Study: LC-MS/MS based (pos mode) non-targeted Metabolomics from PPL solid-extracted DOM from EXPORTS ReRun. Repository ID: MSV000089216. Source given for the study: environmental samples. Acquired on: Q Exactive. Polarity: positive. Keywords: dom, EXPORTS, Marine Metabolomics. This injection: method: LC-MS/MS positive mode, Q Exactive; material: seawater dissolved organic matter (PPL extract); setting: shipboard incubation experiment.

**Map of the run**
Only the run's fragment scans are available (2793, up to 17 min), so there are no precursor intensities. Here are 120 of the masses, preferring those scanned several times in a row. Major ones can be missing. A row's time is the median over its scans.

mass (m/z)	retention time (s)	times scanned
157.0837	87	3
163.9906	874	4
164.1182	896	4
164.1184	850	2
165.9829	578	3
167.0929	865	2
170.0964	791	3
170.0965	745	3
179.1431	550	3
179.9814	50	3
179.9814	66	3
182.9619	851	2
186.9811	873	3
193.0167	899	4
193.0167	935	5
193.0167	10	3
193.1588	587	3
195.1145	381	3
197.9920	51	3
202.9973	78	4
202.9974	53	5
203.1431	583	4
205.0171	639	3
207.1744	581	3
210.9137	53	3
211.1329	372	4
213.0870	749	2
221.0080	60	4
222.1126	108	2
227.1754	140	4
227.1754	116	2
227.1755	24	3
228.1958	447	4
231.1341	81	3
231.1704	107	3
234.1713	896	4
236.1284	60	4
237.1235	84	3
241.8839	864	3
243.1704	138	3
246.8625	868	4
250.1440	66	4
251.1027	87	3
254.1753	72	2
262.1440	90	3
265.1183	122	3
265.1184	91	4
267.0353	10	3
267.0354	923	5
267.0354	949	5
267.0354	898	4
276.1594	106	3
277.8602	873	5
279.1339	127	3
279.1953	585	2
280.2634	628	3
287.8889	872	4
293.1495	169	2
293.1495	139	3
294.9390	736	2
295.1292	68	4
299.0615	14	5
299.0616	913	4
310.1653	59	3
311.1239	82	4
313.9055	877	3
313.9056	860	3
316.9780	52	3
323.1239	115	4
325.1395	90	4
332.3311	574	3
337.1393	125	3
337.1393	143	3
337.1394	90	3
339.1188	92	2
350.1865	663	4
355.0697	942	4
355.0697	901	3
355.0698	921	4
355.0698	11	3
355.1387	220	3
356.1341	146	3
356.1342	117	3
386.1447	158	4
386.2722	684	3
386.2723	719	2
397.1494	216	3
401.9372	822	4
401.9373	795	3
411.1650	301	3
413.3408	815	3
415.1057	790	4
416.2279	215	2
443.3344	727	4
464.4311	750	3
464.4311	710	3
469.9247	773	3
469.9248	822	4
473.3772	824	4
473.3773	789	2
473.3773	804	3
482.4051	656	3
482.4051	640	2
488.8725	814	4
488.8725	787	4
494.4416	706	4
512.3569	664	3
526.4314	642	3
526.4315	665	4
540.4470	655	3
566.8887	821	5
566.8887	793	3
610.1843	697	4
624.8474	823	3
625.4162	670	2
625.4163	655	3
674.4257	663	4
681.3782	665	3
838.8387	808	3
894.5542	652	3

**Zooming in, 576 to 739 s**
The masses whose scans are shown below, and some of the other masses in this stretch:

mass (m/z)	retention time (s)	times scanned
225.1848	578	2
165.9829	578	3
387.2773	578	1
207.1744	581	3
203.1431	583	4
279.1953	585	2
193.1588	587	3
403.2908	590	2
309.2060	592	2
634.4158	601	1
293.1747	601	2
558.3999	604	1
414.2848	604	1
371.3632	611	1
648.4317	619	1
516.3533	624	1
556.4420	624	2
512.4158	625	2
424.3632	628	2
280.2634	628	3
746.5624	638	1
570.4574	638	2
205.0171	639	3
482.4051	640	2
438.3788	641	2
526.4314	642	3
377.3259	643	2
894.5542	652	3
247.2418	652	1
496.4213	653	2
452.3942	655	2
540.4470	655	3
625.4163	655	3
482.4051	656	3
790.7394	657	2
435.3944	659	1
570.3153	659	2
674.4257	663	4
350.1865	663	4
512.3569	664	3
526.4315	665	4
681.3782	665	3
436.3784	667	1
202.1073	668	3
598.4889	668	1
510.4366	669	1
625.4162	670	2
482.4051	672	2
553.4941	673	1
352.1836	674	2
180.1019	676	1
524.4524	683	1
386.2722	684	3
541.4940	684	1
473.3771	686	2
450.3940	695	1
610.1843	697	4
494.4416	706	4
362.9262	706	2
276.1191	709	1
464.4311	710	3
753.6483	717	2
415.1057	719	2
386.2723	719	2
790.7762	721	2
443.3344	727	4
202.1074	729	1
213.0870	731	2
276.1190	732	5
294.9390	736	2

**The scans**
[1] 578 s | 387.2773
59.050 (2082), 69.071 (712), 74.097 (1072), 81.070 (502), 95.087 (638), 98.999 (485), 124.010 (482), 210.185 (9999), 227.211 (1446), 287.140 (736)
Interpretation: Fragments with one fitting formula: 81.070 C6H9+, 74.097 C4H12N+, 59.050 C3H7O+.

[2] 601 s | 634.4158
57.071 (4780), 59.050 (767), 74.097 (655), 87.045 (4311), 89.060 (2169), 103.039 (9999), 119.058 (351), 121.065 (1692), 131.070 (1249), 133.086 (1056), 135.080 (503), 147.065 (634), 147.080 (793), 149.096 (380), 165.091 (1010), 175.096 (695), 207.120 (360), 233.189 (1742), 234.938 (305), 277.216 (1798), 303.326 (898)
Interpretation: Ion C32H60NO11+, likely [M+NH4]+ of C32H56O11; structure open. Estimated probability 0.97. Class: Benzene and substituted derivatives.
Annotated peaks:
m/z 57.071 C4H9+
m/z 59.050 C3H7O+
m/z 87.045 C4H7O2+
m/z 89.060 C4H9O2+
m/z 103.039 C4H7O3+
m/z 121.065 C8H9O+
m/z 131.070 C6H11O3+
m/z 133.086 C6H13O3+
m/z 135.080 C9H11O+
m/z 147.065 C6H11O4+
m/z 147.080 C10H11O+
m/z 165.091 C10H13O2+
m/z 175.096 C8H15O4+
Possible structures for C32H56O11 [M+NH4]+ (probability):
CC(C)(C)CC(C)(C)c1ccc(OCCOCCOCCOCCOCCOCCOCCOCCOCC(=O)O)cc1 (in silico) 0.09
CCCCCCCCc1ccccc1OCCOCCOCCOCCOCCOCCOCCOCCOCC(=O)O 0.06
CCCCCCCCc1ccc(OCCOCCOCCOCCOCCOCCOCCOCCOCC(=O)O)cc1 0.03
not listed 0.82

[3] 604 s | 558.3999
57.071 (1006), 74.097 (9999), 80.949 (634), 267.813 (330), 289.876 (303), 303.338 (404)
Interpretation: Composition C30H56NO8+; not identified further. Another ion of the same compound would help confirm this. Estimated probability 0.96.
Annotated peaks:
m/z 57.071 C4H9+
m/z 74.097 C4H12N+

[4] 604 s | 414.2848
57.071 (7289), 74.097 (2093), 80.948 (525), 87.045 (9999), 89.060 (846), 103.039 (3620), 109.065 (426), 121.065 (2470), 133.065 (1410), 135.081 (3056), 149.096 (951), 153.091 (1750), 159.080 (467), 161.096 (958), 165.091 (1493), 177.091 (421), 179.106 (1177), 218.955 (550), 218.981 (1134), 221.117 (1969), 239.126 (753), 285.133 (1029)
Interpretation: Composition C22H40NO6+; not identified further. Estimated probability 0.93.
Annotated peaks:
m/z 57.071 C4H9+
m/z 87.045 C4H7O2+
m/z 103.039 C4H7O3+
m/z 109.065 C7H9O+
m/z 121.065 C8H9O+
m/z 133.065 C9H9O+
m/z 135.081 C9H11O+
m/z 149.096 C10H13O+
m/z 153.091 C9H13O2+
m/z 159.080 C11H11O+
m/z 161.096 C11H13O+
m/z 165.091 C10H13O2+
m/z 177.091 C11H13O2+
m/z 179.106 C11H15O2+
m/z 221.117 C13H17O3+
m/z 285.133 C14H21O6+ (C8H19N lost)

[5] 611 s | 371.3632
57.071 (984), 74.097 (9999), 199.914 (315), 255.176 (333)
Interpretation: Composition C22H47N2O2+; not identified further. Estimated probability 0.99.
Annotated peaks:
m/z 57.071 C4H9+
m/z 74.097 C4H12N+

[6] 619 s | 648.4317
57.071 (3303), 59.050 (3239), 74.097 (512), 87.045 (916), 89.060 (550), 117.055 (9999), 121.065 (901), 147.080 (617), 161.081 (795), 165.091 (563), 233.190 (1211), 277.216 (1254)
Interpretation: Ion C33H62NO11+, likely [M+NH4]+ of C33H58O11; structure open. Estimated probability 0.98. Class: Benzene and substituted derivatives.
Annotated peaks:
m/z 57.071 C4H9+
m/z 59.050 C3H7O+
m/z 87.045 C4H7O2+
m/z 89.060 C4H9O2+
m/z 117.055 C5H9O3+
m/z 121.065 C8H9O+
m/z 147.080 C10H11O+
m/z 161.081 C7H13O4+
m/z 165.091 C10H13O2+
m/z 233.190 C16H25O+
m/z 277.216 C18H29O2+
Possible structures for C33H58O11 [M+NH4]+ (probability):
COC(=O)COCCOCCOCCOCCOCCOCCOCCOCCOc1ccc(C(C)(C)CC(C)(C)C)cc1 (in silico) 0.19
CCCCCCCCc1ccc(OCCOCCOCCOCCOCCOCCOCCOCCOCC(=O)OC)cc1 0.04
not listed 0.77

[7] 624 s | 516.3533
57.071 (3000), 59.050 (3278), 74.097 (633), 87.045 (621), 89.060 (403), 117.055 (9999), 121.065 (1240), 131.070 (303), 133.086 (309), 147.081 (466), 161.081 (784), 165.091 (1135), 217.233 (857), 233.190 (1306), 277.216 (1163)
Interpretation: Ion C27H50NO8+, likely [M+NH4]+ of C27H46O8; structure open. Estimated probability 0.99. Class: Benzene and substituted derivatives.
Annotated peaks:
m/z 57.071 C4H9+
m/z 59.050 C3H7O+
m/z 87.045 C4H7O2+
m/z 117.055 C5H9O3+
m/z 121.065 C8H9O+
m/z 147.081 C10H11O+
m/z 161.081 C7H13O4+
m/z 165.091 C10H13O2+
m/z 233.190 C16H25O+
m/z 277.216 C18H29O2+
Possible structures for C27H46O8 [M+NH4]+ (probability):
COC(=O)COCCOCCOCCOCCOCCOc1ccc(C(C)(C)CC(C)(C)C)cc1 (in silico) 0.11
not listed 0.89

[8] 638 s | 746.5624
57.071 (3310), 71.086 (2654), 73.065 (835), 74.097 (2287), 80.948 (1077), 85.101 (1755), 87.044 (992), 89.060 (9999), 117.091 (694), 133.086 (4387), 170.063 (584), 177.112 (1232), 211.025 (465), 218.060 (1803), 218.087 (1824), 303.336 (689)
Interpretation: Composition C37H80NO13+; not identified further. Estimated probability 0.99. Class: Organooxygen compounds.
Annotated peaks:
m/z 57.071 C4H9+
m/z 71.086 C5H11+
m/z 73.065 C4H9O+
m/z 85.101 C6H13+
m/z 87.044 C4H7O2+
m/z 89.060 C4H9O2+
m/z 117.091 C6H13O2+
m/z 133.086 C6H13O3+
m/z 177.112 C8H17O4+
m/z 211.025 C9H7O6+

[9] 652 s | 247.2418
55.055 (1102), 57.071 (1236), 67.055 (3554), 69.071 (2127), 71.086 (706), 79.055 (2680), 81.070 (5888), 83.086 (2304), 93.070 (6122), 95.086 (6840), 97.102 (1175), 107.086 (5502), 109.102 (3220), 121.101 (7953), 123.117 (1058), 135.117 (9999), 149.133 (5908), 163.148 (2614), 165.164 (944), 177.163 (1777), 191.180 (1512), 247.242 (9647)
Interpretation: Composition C18H31+; not identified further. Estimated probability 1.00.
Annotated peaks:
m/z 55.055 C4H7+ (C14H24 lost)
m/z 57.071 C4H9+ (C14H22 lost)
m/z 67.055 C5H7+ (C13H24 lost)
m/z 69.071 C5H9+ (C13H22 lost)
m/z 71.086 C5H11+ (C13H20 lost)
m/z 79.055 C6H7+ (C12H24 lost)
m/z 81.070 C6H9+ (C12H22 lost)
m/z 83.086 C6H11+ (C12H20 lost)
m/z 93.070 C7H9+ (C11H22 lost)
m/z 95.086 C7H11+ (C11H20 lost)
m/z 97.102 C7H13+ (C11H18 lost)
m/z 107.086 C8H11+ (C10H20 lost)
m/z 109.102 C8H13+ (C10H18 lost)
m/z 121.101 C9H13+ (C9H18 lost)
m/z 123.117 C9H15+ (C9H16 lost)
m/z 135.117 C10H15+ (C8H16 lost)
m/z 149.133 C11H17+ (C7H14 lost)
m/z 163.148 C12H19+ (C6H12 lost)
m/z 165.164 C12H21+ (C6H10 lost)
m/z 177.163 C13H21+ (C5H10 lost)
m/z 191.180 C14H23+ (C4H8 lost)
m/z 247.242 C18H31+ (precursor)

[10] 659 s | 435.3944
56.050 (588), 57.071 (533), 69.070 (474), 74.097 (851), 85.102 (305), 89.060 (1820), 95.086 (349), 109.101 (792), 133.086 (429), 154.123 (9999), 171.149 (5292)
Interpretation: Composition C27H51N2O2+; not identified further. Estimated probability 1.00.
Annotated peaks:
m/z 56.050 C3H6N+
m/z 57.071 C4H9+
m/z 69.070 C5H9+
m/z 74.097 C4H12N+
m/z 109.101 C8H13+
m/z 154.123 C9H16NO+
m/z 171.149 C9H19N2O+

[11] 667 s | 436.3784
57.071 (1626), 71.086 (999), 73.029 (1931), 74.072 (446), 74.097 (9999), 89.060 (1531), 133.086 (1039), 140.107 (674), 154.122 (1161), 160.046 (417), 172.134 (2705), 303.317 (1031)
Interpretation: Composition C27H50NO3+; not identified further. Estimated probability 0.99.
Annotated peaks:
m/z 57.071 C4H9+
m/z 71.086 C5H11+
m/z 73.029 C3H5O2+
m/z 74.097 C4H12N+
m/z 140.107 C8H14NO+
m/z 154.122 C9H16NO+
m/z 172.134 C9H18NO2+

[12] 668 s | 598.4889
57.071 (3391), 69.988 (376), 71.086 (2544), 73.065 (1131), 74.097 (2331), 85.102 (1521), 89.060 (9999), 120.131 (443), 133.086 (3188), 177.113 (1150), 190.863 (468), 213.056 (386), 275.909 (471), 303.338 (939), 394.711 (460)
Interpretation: Composition C31H68NO9+; not identified further. Estimated probability 1.00. Class: Organooxygen compounds.
Annotated peaks:
m/z 57.071 C4H9+
m/z 71.086 C5H11+
m/z 73.065 C4H9O+
m/z 85.102 C6H13+

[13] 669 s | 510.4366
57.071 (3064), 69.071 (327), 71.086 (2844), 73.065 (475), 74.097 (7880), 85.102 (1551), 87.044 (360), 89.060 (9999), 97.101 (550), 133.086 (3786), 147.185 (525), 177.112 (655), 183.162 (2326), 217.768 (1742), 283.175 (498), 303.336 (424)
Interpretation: Composition C27H60NO7+; not identified further. Estimated probability 0.99. Class: Organooxygen compounds.
Annotated peaks:
m/z 57.071 C4H9+
m/z 71.086 C5H11+
m/z 73.065 C4H9O+
m/z 85.102 C6H13+
m/z 97.101 C7H13+
m/z 283.175 C12H27O7+

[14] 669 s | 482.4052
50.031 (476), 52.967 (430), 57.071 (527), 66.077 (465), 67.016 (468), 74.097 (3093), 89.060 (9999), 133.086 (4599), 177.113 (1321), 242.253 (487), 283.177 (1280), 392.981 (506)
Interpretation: Composition C25H56NO7+; not identified further. Estimated probability 0.95. Class: Organooxygen compounds.
Annotated peaks:
m/z 57.071 C4H9+
m/z 283.177 C12H27O7+ (C13H29N lost)

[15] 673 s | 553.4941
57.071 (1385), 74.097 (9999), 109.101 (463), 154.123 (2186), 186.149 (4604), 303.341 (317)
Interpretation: Formula only (level 4): C33H64N2O4, [M+H]+.
Annotated peaks:
m/z 57.071 C4H9+
m/z 74.097 C4H12N+
m/z 109.101 C8H13+
m/z 154.123 C9H16NO+
m/z 186.149 C10H20NO2+

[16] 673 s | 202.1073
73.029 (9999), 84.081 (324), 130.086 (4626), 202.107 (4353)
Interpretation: Composition C9H16NO4+; not identified further. Estimated probability 0.99. Class: Carboxylic acids and derivatives.
Annotated peaks:
m/z 73.029 C3H5O2+ (C6H11NO2 lost)
m/z 130.086 C6H12NO2+ (C3H4O2 lost)
m/z 202.107 C9H16NO4+ (precursor)

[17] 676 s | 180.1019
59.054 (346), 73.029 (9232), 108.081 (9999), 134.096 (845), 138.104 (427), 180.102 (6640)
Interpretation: Composition C10H14NO2+; not identified further. Estimated probability 1.00.
Annotated peaks:
m/z 73.029 C3H5O2+ (C7H9N lost)
m/z 108.081 C7H10N+ (C3H4O2 lost)
m/z 134.096 C9H12N+ (CH2O2 lost)
m/z 180.102 C10H14NO2+ (precursor)
Possible structures for C10H13NO2 [M+H]+ (probability):
3-hydroxy-N-(4-methylphenyl)propanamide, Cc1ccc(NC(=O)CCO)cc1 0.07
5-(3-hydroxypropionyl)-2,3-dihydro-1H-pyrrolizine, O=C(CCO)c1ccc2n1CCC2 0.03
not listed 0.90

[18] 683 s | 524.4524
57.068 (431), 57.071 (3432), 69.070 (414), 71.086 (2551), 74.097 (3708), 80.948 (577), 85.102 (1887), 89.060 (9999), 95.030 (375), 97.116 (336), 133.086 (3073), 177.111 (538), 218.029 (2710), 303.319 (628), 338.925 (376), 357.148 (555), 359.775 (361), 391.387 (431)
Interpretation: Composition C28H62NO7+; not identified further. Estimated probability 0.99. Class: Organooxygen compounds.
Annotated peaks:
m/z 57.071 C4H9+
m/z 69.070 C5H9+
m/z 71.086 C5H11+
m/z 85.102 C6H13+

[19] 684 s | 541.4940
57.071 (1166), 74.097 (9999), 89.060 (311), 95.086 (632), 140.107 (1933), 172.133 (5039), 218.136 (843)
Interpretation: Formula only (level 4): C32H64N2O4, [M+H]+.
Annotated peaks:
m/z 57.071 C4H9+
m/z 74.097 C4H12N+
m/z 95.086 C7H11+
m/z 140.107 C8H14NO+
m/z 172.133 C9H18NO2+

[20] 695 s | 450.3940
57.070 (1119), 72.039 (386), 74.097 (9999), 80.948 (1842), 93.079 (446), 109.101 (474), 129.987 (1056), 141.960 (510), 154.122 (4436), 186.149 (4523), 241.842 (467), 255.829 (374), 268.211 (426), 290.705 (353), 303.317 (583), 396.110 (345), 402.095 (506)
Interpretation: Composition C28H52NO3+; not identified further. Estimated probability 0.93.
Annotated peaks:
m/z 57.070 C4H9+
m/z 74.097 C4H12N+
m/z 109.101 C8H13+
m/z 154.122 C9H16NO+
m/z 186.149 C10H20NO2+

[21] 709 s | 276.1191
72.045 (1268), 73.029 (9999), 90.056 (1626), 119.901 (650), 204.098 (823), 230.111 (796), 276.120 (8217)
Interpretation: Composition C10H18N3O6+; not identified further. Estimated probability 0.96.
Annotated peaks:
m/z 72.045 C3H6NO+
m/z 73.029 C3H5O2+
m/z 90.056 C3H8NO2+ (C7H10N2O4 lost)
m/z 204.098 C7H14N3O4+ (C3H4O2 lost)
m/z 276.120 C10H18N3O6+ (precursor)

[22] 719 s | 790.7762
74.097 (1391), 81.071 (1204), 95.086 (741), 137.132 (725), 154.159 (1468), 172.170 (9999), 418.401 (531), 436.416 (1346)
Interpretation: Fragments with one fitting formula: 172.170 C10H22NO+, 154.159 C10H20N+, 95.086 C7H11+, 74.097 C4H12N+.

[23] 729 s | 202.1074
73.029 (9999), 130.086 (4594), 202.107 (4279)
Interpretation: Composition C9H16NO4+; not identified further. Estimated probability 0.99. Class: Carboxylic acids and derivatives.
Annotated peaks:
m/z 73.029 C3H5O2+ (C6H11NO2 lost)
m/z 130.086 C6H12NO2+ (C3H4O2 lost)
m/z 202.107 C9H16NO4+ (precursor)

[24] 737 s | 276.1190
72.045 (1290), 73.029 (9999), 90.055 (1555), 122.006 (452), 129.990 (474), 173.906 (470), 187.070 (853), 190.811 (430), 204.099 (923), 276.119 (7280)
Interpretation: Composition C10H18N3O6+; not identified further. Estimated probability 0.96.
Annotated peaks:
m/z 72.045 C3H6NO+
m/z 73.029 C3H5O2+
m/z 90.055 C3H8NO2+ (C7H10N2O4 lost)
m/z 204.099 C7H14N3O4+ (C3H4O2 lost)
m/z 276.119 C10H18N3O6+ (precursor)

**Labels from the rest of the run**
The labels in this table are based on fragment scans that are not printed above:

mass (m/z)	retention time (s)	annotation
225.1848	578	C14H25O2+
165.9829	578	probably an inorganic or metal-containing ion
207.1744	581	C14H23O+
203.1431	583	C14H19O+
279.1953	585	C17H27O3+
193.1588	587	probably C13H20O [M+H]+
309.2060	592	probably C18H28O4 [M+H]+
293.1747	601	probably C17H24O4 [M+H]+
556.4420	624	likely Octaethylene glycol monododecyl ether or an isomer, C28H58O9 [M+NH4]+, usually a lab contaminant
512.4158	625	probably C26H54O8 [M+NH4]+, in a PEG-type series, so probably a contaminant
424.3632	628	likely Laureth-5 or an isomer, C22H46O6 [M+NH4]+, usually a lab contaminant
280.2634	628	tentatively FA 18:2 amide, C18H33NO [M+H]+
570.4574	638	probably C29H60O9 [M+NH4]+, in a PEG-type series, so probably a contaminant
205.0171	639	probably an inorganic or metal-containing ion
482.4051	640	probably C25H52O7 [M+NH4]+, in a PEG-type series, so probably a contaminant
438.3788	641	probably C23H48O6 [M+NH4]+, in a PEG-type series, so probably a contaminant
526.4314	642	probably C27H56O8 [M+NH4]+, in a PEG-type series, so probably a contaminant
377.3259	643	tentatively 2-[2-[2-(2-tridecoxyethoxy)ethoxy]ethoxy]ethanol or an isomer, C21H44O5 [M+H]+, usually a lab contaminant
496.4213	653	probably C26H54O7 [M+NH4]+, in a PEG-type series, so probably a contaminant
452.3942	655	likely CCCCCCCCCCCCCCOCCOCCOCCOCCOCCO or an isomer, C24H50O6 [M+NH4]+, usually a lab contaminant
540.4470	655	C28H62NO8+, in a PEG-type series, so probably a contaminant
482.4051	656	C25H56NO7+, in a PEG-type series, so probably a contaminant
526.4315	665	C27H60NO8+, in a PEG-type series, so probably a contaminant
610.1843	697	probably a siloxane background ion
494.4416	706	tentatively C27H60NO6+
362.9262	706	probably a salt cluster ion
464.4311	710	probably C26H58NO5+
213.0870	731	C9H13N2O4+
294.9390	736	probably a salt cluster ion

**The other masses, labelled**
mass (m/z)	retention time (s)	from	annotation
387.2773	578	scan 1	unlabelled
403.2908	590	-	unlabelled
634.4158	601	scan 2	probably C32H56O11 [M+NH4]+
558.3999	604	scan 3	probably C30H56NO8+
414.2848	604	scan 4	C22H40NO6+
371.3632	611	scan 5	C22H47N2O2+
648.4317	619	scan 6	probably C33H58O11 [M+NH4]+
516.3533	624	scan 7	probably C27H46O8 [M+NH4]+
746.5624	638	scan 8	C37H80NO13+
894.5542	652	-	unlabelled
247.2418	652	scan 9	C18H31+
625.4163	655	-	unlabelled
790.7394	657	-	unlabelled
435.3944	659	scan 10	C27H51N2O2+
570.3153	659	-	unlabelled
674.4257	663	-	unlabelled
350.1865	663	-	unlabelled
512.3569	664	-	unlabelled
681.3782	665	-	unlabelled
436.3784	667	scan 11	C27H50NO3+
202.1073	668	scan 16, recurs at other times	C9H16NO4+ (perhaps background, or a peak's tail)
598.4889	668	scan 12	C31H68NO9+
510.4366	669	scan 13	C27H60NO7+
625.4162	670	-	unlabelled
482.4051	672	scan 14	C25H56NO7+, in a PEG-type series, so probably a contaminant
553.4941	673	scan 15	probably C33H64N2O4 [M+H]+
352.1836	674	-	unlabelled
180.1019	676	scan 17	C10H14NO2+
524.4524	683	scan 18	C28H62NO7+
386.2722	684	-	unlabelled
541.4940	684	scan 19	probably C32H64N2O4 [M+H]+
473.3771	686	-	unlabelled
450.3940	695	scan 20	C28H52NO3+
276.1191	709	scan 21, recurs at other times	C10H18N3O6+ (perhaps background, or a peak's tail)
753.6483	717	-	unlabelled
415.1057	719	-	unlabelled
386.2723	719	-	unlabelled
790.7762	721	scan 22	unlabelled
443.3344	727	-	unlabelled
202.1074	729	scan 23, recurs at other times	C9H16NO4+ (perhaps background, or a peak's tail)
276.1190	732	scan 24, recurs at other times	C10H18N3O6+ (perhaps background, or a peak's tail)